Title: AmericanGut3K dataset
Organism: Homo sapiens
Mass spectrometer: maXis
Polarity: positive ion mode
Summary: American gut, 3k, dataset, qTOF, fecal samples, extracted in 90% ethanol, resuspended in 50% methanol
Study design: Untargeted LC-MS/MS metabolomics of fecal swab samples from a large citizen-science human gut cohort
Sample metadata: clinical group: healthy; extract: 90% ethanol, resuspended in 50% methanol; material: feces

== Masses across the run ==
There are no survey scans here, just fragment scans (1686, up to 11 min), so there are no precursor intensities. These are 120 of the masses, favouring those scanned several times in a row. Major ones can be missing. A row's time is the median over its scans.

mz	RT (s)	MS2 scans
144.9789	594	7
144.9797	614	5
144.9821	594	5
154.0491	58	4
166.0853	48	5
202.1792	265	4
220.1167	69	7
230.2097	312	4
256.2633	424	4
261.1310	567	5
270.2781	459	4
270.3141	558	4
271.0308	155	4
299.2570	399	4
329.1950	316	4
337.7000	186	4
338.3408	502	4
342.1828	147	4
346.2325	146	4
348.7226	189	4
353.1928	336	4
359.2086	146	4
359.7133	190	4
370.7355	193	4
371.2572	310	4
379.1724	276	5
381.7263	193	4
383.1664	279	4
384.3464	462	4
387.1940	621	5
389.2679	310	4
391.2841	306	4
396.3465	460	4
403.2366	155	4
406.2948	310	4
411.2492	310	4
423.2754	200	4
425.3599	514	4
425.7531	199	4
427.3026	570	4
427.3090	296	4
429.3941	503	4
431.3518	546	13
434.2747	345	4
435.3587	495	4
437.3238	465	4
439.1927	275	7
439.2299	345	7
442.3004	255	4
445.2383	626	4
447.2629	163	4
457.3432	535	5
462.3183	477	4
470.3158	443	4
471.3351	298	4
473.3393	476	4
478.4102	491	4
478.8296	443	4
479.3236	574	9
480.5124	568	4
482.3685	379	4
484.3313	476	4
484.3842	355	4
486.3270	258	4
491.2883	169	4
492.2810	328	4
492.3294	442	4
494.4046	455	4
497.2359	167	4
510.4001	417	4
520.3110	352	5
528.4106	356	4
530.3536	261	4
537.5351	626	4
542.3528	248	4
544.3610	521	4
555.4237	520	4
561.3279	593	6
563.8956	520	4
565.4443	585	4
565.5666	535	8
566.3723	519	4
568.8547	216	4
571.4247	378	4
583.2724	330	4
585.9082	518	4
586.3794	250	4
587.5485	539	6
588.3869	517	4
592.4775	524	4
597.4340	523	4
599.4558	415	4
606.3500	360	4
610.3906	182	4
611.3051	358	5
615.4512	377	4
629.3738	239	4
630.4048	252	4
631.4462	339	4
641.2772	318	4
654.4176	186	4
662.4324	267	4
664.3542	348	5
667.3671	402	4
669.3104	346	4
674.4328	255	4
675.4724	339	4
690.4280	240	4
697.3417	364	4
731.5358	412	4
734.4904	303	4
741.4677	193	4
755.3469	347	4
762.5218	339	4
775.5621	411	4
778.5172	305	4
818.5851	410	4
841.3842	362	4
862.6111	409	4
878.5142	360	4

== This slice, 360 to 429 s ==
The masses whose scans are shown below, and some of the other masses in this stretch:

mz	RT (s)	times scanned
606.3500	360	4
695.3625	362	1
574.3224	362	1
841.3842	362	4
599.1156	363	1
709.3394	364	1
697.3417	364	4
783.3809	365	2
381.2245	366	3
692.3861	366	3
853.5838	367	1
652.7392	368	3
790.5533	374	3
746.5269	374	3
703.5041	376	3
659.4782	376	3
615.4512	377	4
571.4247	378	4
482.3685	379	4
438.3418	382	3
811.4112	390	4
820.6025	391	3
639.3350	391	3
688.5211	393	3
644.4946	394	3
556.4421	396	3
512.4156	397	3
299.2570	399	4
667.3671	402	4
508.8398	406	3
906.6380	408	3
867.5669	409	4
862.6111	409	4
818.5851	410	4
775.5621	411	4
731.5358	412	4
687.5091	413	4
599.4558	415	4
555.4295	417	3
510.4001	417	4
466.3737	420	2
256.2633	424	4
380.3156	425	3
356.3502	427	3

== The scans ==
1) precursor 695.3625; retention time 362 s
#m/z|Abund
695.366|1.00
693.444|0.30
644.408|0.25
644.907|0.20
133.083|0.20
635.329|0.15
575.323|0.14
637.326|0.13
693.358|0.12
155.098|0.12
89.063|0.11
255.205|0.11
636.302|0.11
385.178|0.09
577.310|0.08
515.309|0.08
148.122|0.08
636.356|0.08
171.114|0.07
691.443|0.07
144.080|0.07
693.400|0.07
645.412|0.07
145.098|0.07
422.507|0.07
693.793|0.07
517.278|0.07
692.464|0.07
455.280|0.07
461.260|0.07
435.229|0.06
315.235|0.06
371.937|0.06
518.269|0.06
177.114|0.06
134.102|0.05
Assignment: Ion formula probably C36H55O13+. A better scan would help confirm this. Much of the strong signal is not assigned to this ion.

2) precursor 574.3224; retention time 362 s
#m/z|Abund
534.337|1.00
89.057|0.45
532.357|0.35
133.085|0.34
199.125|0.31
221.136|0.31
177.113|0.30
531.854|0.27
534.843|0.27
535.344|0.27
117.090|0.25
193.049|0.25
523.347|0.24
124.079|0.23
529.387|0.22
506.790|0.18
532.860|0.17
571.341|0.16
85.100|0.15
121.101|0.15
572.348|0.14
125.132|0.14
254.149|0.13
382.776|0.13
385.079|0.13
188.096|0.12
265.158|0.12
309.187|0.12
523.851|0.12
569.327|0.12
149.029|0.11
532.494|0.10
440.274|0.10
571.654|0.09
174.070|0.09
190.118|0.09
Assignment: Small ions: 125.132 C9H17+, 121.101 C9H13+, 85.100 C6H13+.

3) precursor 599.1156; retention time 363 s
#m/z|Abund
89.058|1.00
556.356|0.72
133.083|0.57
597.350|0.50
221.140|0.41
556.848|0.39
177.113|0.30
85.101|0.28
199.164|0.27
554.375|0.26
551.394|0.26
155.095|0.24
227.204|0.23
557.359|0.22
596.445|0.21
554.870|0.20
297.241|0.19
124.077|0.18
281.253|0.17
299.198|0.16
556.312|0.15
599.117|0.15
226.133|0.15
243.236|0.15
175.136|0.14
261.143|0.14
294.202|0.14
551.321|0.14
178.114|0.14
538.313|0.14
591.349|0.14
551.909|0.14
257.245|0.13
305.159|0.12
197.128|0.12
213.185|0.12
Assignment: Ion formula probably C30H24NaO12+. Much of the strong signal is not assigned to this ion.

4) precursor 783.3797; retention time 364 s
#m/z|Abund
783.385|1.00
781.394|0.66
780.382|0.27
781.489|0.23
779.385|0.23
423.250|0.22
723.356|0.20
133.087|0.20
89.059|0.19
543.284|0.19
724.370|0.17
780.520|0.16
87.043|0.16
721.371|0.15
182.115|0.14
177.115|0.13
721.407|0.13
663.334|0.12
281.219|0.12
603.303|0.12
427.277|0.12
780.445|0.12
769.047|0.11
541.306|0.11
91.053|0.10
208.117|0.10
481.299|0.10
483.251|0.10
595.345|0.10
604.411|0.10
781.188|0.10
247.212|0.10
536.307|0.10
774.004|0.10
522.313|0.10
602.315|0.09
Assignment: Precursor loses C2H4O2 to 723.356. Small ions: 133.087 C6H13O3+, 91.053 C7H7+, 89.059 C4H9O2+. Possible markers: 133.087 (polyethylene glycol unit), 91.053 (benzyl or tropylium), 89.059 (polyethylene glycol unit).

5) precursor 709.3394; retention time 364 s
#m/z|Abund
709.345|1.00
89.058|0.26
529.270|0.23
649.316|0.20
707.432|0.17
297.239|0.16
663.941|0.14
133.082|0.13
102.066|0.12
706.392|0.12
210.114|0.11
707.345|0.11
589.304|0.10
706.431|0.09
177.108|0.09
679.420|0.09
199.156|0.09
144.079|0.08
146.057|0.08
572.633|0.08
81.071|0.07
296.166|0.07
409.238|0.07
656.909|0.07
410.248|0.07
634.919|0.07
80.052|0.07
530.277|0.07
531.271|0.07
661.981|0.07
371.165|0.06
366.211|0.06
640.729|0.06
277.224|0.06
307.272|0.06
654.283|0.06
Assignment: Precursor loses C2H4O2 to 649.316. Small ions: 102.066 C3H8N3O+.

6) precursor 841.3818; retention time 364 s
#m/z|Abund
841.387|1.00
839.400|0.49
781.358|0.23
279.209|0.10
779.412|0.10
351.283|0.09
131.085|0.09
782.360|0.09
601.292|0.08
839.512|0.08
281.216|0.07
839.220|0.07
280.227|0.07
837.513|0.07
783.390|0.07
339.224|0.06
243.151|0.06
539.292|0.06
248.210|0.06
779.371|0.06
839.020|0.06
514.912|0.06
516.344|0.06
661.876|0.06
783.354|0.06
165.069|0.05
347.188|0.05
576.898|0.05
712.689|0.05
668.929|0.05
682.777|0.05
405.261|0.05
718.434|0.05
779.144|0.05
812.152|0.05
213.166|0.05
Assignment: Ion formula probably C41H54N8NaO10+. A better scan would help confirm this. (p = 0.67).
Annotated peaks:
  131.085: C10H11+
  165.069: C13H9+
  280.227: C17H30NO2+
  281.216: C10H26N8Na+
  781.358: C39H50N8NaO8+ (loss of C2H4O2)
  783.390: C40H54N7NaO8+•
  841.387: precursor

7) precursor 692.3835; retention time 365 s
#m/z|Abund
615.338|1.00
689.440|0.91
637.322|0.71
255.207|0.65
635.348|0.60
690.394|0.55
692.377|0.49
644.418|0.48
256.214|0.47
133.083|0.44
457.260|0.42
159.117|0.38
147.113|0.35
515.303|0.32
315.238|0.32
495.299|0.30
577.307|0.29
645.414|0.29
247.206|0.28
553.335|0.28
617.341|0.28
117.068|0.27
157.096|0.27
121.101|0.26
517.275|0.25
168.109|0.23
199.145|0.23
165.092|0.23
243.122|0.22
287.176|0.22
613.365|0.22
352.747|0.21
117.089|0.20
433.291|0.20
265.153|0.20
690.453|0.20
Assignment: Ion formula probably C33H58NO14+. A better scan would help confirm this.

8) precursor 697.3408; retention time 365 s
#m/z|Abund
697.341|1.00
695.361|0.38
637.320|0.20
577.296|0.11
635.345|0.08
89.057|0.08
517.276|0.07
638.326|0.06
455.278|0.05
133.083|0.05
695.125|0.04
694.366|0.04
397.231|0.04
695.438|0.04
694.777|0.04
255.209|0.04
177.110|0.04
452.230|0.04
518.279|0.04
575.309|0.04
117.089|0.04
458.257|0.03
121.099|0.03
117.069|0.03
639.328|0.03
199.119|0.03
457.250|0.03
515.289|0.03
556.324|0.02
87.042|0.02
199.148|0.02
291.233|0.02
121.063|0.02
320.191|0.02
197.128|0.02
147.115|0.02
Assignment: Ion formula probably C33H54NaO14+. A better scan would help confirm this.

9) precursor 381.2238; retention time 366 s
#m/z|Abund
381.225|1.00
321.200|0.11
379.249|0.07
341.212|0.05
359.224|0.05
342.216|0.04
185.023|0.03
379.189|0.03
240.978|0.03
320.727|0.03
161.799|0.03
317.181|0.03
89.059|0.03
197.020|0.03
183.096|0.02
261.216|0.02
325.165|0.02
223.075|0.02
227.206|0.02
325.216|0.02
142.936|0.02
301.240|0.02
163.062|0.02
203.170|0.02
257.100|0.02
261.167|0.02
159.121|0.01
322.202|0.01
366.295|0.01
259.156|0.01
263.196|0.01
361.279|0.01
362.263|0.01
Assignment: Ion formula probably C19H34NaO6+. A better scan would help confirm this.

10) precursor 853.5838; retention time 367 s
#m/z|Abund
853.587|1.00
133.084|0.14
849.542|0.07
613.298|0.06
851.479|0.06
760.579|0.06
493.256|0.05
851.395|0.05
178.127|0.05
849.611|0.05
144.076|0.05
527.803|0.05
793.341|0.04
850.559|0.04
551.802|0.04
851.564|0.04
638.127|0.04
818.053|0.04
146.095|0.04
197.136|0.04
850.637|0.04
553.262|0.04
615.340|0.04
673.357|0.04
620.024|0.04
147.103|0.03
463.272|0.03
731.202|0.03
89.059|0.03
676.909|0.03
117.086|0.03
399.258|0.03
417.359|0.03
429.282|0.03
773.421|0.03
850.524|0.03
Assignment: Ion formula probably C42H86NaO15+. This ion alone may not settle the call.

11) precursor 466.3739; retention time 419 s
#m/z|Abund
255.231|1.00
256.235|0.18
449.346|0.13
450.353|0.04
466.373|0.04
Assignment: [M+NH4]+ of C24H48O7; a weak lead is CCCCCCCCCCCCCC(=O)OCCOCCOCCOCCOCCO or something close to it. (p = 0.67). Likely class: Fatty Acyls.
Annotated peaks:
  255.231: C16H31O2+
  449.346: C24H49O7+ (loss of NH3)
  466.373: precursor

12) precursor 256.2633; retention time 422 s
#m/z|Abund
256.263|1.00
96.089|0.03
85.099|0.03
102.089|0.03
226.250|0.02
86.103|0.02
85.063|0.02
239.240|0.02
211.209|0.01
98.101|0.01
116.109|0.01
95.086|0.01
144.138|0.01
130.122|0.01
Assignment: Ion formula probably C16H34NO+.

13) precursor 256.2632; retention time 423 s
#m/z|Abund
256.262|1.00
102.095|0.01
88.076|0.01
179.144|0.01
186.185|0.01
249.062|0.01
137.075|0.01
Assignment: The ion is C16H34NO+.

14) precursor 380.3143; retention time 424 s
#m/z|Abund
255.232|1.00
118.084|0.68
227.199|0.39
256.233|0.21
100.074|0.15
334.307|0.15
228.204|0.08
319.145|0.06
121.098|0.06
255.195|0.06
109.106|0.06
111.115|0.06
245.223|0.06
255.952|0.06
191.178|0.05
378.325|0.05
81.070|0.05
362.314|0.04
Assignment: Ion formula probably C23H42NO3+.

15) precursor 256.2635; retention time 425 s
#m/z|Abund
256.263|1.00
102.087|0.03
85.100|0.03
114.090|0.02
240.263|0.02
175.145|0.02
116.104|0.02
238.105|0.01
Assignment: C16H34NO+; most likely C16H33NO as [M+H]+. No structure assigned.

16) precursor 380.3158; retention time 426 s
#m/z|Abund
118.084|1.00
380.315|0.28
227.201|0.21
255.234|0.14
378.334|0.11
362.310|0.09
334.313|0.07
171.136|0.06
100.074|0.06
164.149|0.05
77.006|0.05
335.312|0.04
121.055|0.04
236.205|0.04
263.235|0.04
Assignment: The ion is C23H42NO3+. A better scan would help confirm this. Much of the strong signal is not assigned to this ion.

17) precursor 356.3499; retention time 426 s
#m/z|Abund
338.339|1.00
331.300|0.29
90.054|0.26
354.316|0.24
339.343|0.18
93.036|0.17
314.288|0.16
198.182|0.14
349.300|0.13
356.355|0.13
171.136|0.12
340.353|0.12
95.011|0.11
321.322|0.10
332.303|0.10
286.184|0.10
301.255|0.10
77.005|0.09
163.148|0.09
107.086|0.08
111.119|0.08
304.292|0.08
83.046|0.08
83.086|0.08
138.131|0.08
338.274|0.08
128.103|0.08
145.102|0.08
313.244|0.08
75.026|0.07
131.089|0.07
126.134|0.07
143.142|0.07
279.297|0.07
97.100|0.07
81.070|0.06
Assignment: The ion is C22H46NO2+. A better scan would help confirm this.

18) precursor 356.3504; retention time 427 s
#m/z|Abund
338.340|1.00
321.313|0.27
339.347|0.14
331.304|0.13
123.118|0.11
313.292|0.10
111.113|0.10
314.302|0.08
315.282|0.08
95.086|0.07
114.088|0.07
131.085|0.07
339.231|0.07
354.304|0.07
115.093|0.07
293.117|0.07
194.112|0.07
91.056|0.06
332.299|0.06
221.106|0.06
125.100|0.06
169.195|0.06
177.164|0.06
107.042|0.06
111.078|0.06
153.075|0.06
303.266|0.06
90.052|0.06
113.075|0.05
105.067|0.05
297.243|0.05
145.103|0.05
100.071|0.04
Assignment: Ion formula probably C22H46NO2+. (p = 0.70).
Annotated peaks:
  95.086: C7H11+
  169.195: C12H25+
  177.164: C13H21+
  321.313: C22H41O+ (loss of H2O + NH3)
  338.340: C22H44NO+ (loss of H2O)

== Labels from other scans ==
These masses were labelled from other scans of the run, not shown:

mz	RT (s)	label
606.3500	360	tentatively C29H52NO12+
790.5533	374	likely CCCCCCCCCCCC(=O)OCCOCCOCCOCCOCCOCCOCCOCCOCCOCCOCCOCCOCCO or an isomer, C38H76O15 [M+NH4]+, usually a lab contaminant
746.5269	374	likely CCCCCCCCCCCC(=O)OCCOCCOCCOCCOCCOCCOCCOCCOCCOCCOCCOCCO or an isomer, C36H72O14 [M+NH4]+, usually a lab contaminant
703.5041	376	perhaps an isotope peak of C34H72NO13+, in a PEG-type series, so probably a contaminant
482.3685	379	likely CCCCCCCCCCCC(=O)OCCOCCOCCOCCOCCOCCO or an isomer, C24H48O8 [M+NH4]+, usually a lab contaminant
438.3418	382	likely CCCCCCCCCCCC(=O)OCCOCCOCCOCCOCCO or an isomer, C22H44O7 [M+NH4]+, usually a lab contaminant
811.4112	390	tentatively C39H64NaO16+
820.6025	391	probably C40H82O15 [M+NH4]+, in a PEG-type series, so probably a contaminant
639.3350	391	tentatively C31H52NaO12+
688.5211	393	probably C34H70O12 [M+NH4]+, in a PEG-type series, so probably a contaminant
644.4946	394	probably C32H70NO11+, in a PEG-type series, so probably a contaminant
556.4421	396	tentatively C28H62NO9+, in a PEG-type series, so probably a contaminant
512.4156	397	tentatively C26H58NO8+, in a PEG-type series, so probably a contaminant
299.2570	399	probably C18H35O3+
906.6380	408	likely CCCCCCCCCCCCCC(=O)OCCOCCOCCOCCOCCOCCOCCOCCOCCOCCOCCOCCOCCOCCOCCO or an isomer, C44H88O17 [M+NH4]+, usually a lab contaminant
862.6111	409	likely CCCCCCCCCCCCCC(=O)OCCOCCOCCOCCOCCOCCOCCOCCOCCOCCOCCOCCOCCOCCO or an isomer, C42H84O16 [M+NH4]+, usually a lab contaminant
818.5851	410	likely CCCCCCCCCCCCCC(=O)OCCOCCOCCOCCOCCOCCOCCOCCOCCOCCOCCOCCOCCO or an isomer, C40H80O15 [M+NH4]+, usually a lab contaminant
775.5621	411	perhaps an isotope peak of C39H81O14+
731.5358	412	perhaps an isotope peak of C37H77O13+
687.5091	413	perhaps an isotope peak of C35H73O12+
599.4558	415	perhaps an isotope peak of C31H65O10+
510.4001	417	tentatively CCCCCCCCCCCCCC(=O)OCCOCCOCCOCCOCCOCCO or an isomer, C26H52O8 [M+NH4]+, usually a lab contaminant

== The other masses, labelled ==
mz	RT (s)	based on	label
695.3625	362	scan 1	tentatively C36H55O13+ (the spectrum may be mixed)
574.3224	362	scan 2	unassigned
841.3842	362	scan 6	tentatively C41H54N8NaO10+
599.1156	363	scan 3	tentatively C30H24NaO12+ (the spectrum may be mixed)
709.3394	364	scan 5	unassigned
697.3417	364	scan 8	tentatively C33H54NaO14+
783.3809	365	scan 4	unassigned
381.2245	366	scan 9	tentatively C19H34NaO6+
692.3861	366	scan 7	tentatively C33H58NO14+
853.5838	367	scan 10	tentatively C42H86NaO15+
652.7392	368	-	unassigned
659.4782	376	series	likely a PEG-type polymer or detergent, one of a series 44.026 Da apart in neutral mass
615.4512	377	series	likely a PEG-type polymer or detergent, one of a series 44.026 Da apart in neutral mass
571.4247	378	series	likely a PEG-type polymer or detergent, one of a series 44.026 Da apart in neutral mass
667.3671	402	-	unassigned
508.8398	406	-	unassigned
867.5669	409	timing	probably [M+Na]+ of the molecule that gives 862.6111 (C42H84O16), usually a lab contaminant
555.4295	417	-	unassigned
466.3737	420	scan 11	tentatively CCCCCCCCCCCCCC(=O)OCCOCCOCCOCCOCCO or an isomer, C24H48O7 [M+NH4]+, usually a lab contaminant
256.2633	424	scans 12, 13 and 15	probably C16H33NO [M+H]+
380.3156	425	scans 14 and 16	tentatively C23H42NO3+
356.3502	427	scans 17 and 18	probably C22H46NO2+

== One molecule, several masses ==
- At 409 s, 2 masses probably come from one molecule, likely CCCCCCCCCCCCCC(=O)OCCOCCOCCOCCOCCOCCOCCOCCOCCOCCOCCOCCOCCOCCO or an isomer (C42H84O16), usually a lab contaminant: 862.6111 [M+NH4]+ and 867.5669 [M+Na]+.